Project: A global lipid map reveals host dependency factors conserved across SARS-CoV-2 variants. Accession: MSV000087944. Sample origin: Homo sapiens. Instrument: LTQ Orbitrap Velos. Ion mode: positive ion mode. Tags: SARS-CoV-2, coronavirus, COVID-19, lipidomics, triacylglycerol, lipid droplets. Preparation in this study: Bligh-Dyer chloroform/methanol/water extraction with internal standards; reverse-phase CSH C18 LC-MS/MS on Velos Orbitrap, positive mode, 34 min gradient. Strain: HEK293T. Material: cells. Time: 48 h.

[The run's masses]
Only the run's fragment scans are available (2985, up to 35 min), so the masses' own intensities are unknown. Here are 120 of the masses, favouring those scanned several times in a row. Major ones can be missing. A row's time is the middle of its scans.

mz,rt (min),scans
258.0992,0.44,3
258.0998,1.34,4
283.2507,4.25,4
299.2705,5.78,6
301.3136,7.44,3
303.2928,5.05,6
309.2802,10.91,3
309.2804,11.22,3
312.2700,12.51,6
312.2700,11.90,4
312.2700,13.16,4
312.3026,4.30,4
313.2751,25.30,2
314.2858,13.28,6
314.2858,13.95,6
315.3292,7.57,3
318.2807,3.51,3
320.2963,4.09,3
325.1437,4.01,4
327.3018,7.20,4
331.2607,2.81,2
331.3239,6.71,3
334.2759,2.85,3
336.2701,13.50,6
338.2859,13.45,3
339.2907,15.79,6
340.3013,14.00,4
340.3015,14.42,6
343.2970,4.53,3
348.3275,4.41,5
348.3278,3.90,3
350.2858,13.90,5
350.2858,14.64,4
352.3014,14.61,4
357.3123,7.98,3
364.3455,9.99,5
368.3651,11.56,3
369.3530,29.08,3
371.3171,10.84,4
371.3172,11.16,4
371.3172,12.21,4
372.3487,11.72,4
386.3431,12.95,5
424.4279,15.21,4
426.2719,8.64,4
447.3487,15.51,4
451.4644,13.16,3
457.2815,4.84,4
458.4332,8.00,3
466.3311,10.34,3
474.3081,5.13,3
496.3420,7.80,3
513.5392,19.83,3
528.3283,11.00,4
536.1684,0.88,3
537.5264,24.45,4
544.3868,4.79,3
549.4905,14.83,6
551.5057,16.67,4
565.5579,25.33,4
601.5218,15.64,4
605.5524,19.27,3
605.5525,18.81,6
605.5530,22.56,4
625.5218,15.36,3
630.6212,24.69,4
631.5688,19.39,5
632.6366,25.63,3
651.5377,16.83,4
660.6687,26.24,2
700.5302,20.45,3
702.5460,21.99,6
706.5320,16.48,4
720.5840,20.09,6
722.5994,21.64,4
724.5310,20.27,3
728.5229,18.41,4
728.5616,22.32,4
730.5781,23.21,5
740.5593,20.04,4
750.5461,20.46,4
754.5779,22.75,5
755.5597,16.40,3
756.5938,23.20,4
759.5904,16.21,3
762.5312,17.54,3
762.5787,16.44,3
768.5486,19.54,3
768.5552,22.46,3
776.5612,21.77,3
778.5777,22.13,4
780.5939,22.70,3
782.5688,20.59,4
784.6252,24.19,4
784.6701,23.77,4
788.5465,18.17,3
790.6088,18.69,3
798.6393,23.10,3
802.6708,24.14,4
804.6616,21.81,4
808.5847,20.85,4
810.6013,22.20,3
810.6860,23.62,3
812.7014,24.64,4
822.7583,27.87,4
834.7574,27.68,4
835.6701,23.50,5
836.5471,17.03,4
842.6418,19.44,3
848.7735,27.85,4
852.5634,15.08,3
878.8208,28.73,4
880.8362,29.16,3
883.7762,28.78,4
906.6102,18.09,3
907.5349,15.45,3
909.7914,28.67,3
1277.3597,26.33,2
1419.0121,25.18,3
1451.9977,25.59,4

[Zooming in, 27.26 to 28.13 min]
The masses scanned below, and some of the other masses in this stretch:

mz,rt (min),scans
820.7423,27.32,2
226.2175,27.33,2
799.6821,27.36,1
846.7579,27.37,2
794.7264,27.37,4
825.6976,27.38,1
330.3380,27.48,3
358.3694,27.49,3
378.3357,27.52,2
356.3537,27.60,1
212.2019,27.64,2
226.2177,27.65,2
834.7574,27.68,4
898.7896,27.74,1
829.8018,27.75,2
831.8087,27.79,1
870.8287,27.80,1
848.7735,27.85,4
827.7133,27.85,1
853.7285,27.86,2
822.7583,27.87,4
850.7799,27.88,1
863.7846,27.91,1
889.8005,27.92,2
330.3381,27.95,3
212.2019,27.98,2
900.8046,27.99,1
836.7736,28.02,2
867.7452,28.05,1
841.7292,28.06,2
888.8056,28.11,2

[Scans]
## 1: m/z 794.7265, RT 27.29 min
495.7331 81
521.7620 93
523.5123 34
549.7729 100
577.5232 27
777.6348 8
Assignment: Peaks explained: 577.5232 C37H69O4+, 523.5123 C34H67O3+. Tentative composition C49H96NO6+. Some main peaks are unassigned, so the spectrum may be mixed.

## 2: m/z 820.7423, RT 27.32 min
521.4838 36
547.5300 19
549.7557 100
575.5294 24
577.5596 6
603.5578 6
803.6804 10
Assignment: Tentative composition C51H98NO6+. This scan alone may not settle the call. Some main peaks are unassigned, so the spectrum may be mixed.

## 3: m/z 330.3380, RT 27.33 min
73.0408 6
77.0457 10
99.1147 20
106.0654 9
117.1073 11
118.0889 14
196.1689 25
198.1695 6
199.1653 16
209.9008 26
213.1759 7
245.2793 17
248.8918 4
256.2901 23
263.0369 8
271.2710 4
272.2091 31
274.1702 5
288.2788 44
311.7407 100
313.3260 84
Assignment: Tentative composition C20H44NO2+. Some main peaks are unassigned, so the spectrum may be mixed.

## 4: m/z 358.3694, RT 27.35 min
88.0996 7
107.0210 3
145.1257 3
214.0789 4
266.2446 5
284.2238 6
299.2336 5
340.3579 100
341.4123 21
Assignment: Losses from the precursor: H2O to 340.3579. Composition C22H48NO2+; not identified further.

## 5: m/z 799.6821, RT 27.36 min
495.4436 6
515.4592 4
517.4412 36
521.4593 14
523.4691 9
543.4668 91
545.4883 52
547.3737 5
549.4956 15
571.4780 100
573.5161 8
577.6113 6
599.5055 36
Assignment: Tentative composition C49H92NaO6+.

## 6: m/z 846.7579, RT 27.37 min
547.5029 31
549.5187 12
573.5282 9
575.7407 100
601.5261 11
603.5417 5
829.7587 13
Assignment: Composition C53H100NO6+; not identified further. This scan alone may not settle the call.

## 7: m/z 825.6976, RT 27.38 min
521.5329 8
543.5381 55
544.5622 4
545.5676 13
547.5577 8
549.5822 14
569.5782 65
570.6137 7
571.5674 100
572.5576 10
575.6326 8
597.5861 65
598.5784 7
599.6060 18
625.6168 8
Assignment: Tentative composition C51H94NaO6+.

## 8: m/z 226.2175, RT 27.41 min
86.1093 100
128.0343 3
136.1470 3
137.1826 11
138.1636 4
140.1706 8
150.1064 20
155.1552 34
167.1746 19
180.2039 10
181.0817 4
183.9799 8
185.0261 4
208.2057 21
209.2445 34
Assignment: Tentative composition C14H28NO+. Some main peaks are unassigned, so the spectrum may be mixed.

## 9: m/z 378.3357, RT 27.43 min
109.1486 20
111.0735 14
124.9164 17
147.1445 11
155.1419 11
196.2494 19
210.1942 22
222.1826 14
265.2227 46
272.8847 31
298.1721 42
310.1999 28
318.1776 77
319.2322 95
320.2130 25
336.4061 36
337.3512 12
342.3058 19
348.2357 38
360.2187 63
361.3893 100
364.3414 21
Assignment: Composition C22H45NNaO2+; not identified further. This ion alone may not settle the call. Some main peaks are unassigned, so the spectrum may be mixed.

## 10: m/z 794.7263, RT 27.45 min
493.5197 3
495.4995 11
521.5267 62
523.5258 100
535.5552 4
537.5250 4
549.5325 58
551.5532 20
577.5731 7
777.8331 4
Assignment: Tentative composition C49H96NO6+. This scan alone may not settle the call.

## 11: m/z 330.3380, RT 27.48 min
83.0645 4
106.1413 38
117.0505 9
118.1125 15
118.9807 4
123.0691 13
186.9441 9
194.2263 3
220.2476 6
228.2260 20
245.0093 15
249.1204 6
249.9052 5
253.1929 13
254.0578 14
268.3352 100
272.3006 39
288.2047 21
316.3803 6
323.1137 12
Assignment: Tentative composition C20H44NO2+. Some main peaks are unassigned, so the spectrum may be mixed.

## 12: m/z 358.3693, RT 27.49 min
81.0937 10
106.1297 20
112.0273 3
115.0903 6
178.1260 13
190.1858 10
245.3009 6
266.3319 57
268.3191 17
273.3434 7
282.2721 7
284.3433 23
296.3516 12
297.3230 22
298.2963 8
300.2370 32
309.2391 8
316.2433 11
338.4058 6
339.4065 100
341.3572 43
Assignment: Tentative composition C22H48NO2+.

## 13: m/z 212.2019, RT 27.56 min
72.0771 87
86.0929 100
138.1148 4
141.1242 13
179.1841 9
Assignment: Tentative composition C13H26NO+. Some main peaks are unassigned, so the spectrum may be mixed.

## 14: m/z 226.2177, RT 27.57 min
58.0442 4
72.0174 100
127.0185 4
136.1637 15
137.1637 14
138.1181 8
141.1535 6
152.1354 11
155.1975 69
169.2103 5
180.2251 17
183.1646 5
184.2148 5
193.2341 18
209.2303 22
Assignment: Tentative composition C14H28NO+. This scan alone may not settle the call. Some main peaks are unassigned, so the spectrum may be mixed.

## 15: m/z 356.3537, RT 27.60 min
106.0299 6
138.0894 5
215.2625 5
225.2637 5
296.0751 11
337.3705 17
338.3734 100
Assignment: Tentative composition C22H46NO2+. Some main peaks are unassigned, so the spectrum may be mixed.

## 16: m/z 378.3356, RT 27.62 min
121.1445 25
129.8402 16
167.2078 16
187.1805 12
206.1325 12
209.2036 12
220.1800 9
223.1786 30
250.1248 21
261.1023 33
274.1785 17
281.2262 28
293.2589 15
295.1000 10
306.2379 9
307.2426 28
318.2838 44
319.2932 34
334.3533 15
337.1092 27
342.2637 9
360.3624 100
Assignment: Composition C22H45NNaO2+; not identified further. This ion alone may not settle the call. Some main peaks are unassigned, so the spectrum may be mixed.

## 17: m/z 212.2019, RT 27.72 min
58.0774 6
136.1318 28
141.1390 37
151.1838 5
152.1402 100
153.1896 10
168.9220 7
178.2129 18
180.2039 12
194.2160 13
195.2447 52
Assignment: Tentative composition C13H26NO+. Some main peaks are unassigned, so the spectrum may be mixed.

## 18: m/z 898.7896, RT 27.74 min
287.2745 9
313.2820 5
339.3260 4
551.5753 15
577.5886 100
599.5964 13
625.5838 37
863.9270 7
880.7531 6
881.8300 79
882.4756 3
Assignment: Composition C57H104NO6+; not identified further. This scan alone may not settle the call.

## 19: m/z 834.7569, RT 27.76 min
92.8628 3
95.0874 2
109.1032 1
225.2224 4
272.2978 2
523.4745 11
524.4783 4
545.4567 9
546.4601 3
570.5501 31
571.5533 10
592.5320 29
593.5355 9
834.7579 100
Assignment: Tentative composition C52H100NO6+. This scan alone may not settle the call. Estimated probability 0.77.

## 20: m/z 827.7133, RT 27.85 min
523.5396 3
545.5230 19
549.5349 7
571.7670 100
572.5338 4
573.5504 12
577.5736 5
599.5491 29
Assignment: Composition C51H96NaO6+; not identified further. This scan alone may not settle the call. Some main peaks are unassigned, so the spectrum may be mixed.

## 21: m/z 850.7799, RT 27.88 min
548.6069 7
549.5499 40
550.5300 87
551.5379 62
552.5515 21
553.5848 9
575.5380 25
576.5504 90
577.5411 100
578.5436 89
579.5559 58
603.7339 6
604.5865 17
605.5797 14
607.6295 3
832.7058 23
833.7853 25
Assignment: Composition C53H102NO6+; not identified further. The selected precursor is its M+2 isotope peak.

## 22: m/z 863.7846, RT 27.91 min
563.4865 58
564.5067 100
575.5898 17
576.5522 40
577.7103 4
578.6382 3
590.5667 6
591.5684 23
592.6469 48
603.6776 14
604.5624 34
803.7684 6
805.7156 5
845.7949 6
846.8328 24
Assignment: Composition C53H103N2O6+; not identified further. This ion alone may not settle the call.

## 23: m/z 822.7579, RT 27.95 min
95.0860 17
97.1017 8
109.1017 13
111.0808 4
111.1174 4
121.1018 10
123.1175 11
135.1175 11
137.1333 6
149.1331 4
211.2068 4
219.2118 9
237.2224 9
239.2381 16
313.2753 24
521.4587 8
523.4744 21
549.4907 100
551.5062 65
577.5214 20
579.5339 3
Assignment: [M+NH4]+ of TG 48:1, C51H96O6 (rule-based lipid annotation).

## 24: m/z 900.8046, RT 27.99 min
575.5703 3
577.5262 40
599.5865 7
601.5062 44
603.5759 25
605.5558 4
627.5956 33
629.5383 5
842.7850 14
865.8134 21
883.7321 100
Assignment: Tentative composition C57H106NO6+.

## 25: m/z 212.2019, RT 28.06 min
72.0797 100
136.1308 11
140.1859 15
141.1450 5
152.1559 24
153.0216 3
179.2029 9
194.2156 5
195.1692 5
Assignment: Tentative composition C13H26NO+.

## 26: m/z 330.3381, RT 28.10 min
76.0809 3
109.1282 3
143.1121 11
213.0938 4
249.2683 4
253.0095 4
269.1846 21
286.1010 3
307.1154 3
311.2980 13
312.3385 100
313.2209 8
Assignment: Tentative composition C20H44NO2+. Some main peaks are unassigned, so the spectrum may be mixed.

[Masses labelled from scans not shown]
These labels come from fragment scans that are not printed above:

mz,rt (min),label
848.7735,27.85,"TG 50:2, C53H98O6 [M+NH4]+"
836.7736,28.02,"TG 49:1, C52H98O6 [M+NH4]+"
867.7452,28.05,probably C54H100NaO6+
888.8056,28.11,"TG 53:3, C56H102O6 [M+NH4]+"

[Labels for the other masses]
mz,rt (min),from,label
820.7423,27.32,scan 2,tentatively C51H98NO6+ (the spectrum may be mixed)
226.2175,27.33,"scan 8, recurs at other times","tentatively C14H28NO+ (the spectrum may be mixed) (perhaps background, or a peak's tail)"
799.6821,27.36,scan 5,tentatively C49H92NaO6+
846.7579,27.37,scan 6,probably C53H100NO6+
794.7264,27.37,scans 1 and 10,tentatively C49H96NO6+ (the spectrum may be mixed)
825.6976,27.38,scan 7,tentatively C51H94NaO6+
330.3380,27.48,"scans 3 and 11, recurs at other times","tentatively C20H44NO2+ (the spectrum may be mixed) (perhaps background, or a peak's tail)"
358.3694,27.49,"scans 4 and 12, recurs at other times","probably C22H48NO2+ (perhaps background, or a peak's tail)"
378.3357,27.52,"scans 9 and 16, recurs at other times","probably C22H45NNaO2+ (the spectrum may be mixed) (perhaps background, or a peak's tail)"
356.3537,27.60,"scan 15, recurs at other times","tentatively C22H46NO2+ (the spectrum may be mixed) (perhaps background, or a peak's tail)"
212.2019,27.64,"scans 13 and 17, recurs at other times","tentatively C13H26NO+ (the spectrum may be mixed) (perhaps background, or a peak's tail)"
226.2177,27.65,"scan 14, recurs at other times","tentatively C14H28NO+ (the spectrum may be mixed) (perhaps background, or a peak's tail)"
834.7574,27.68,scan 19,tentatively C52H100NO6+
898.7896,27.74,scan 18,probably C57H104NO6+
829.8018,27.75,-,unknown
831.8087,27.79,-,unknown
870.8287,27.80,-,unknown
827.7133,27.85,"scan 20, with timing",probably [M+Na]+ of the molecule that gives 822.7583 (TG 48:1)
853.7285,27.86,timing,probably [M+Na]+ of the molecule that gives 848.7735 (TG 50:2)
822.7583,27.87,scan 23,"TG 48:1, C51H96O6 [M+NH4]+"
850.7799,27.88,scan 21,perhaps an isotope peak of C53H102NO6+
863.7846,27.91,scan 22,probably C53H103N2O6+
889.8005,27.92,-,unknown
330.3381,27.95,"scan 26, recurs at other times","tentatively C20H44NO2+ (the spectrum may be mixed) (perhaps background, or a peak's tail)"
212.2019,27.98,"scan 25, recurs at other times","tentatively C13H26NO+ (perhaps background, or a peak's tail)"
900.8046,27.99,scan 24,tentatively C57H106NO6+
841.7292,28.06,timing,probably [M+Na]+ of the molecule that gives 836.7736 (TG 49:1)

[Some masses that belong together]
- At 27.85 min, 2 masses probably come from one molecule, TG 50:2 (C53H98O6): 848.7735 [M+NH4]+ and 853.7285 [M+Na]+.
- At 27.87 min, 2 masses probably come from one molecule, TG 48:1 (C51H96O6): 822.7583 [M+NH4]+ and 827.7133 [M+Na]+.
- At 28.02 min, 2 masses probably come from one molecule, TG 49:1 (C52H98O6): 836.7736 [M+NH4]+ and 841.7292 [M+Na]+.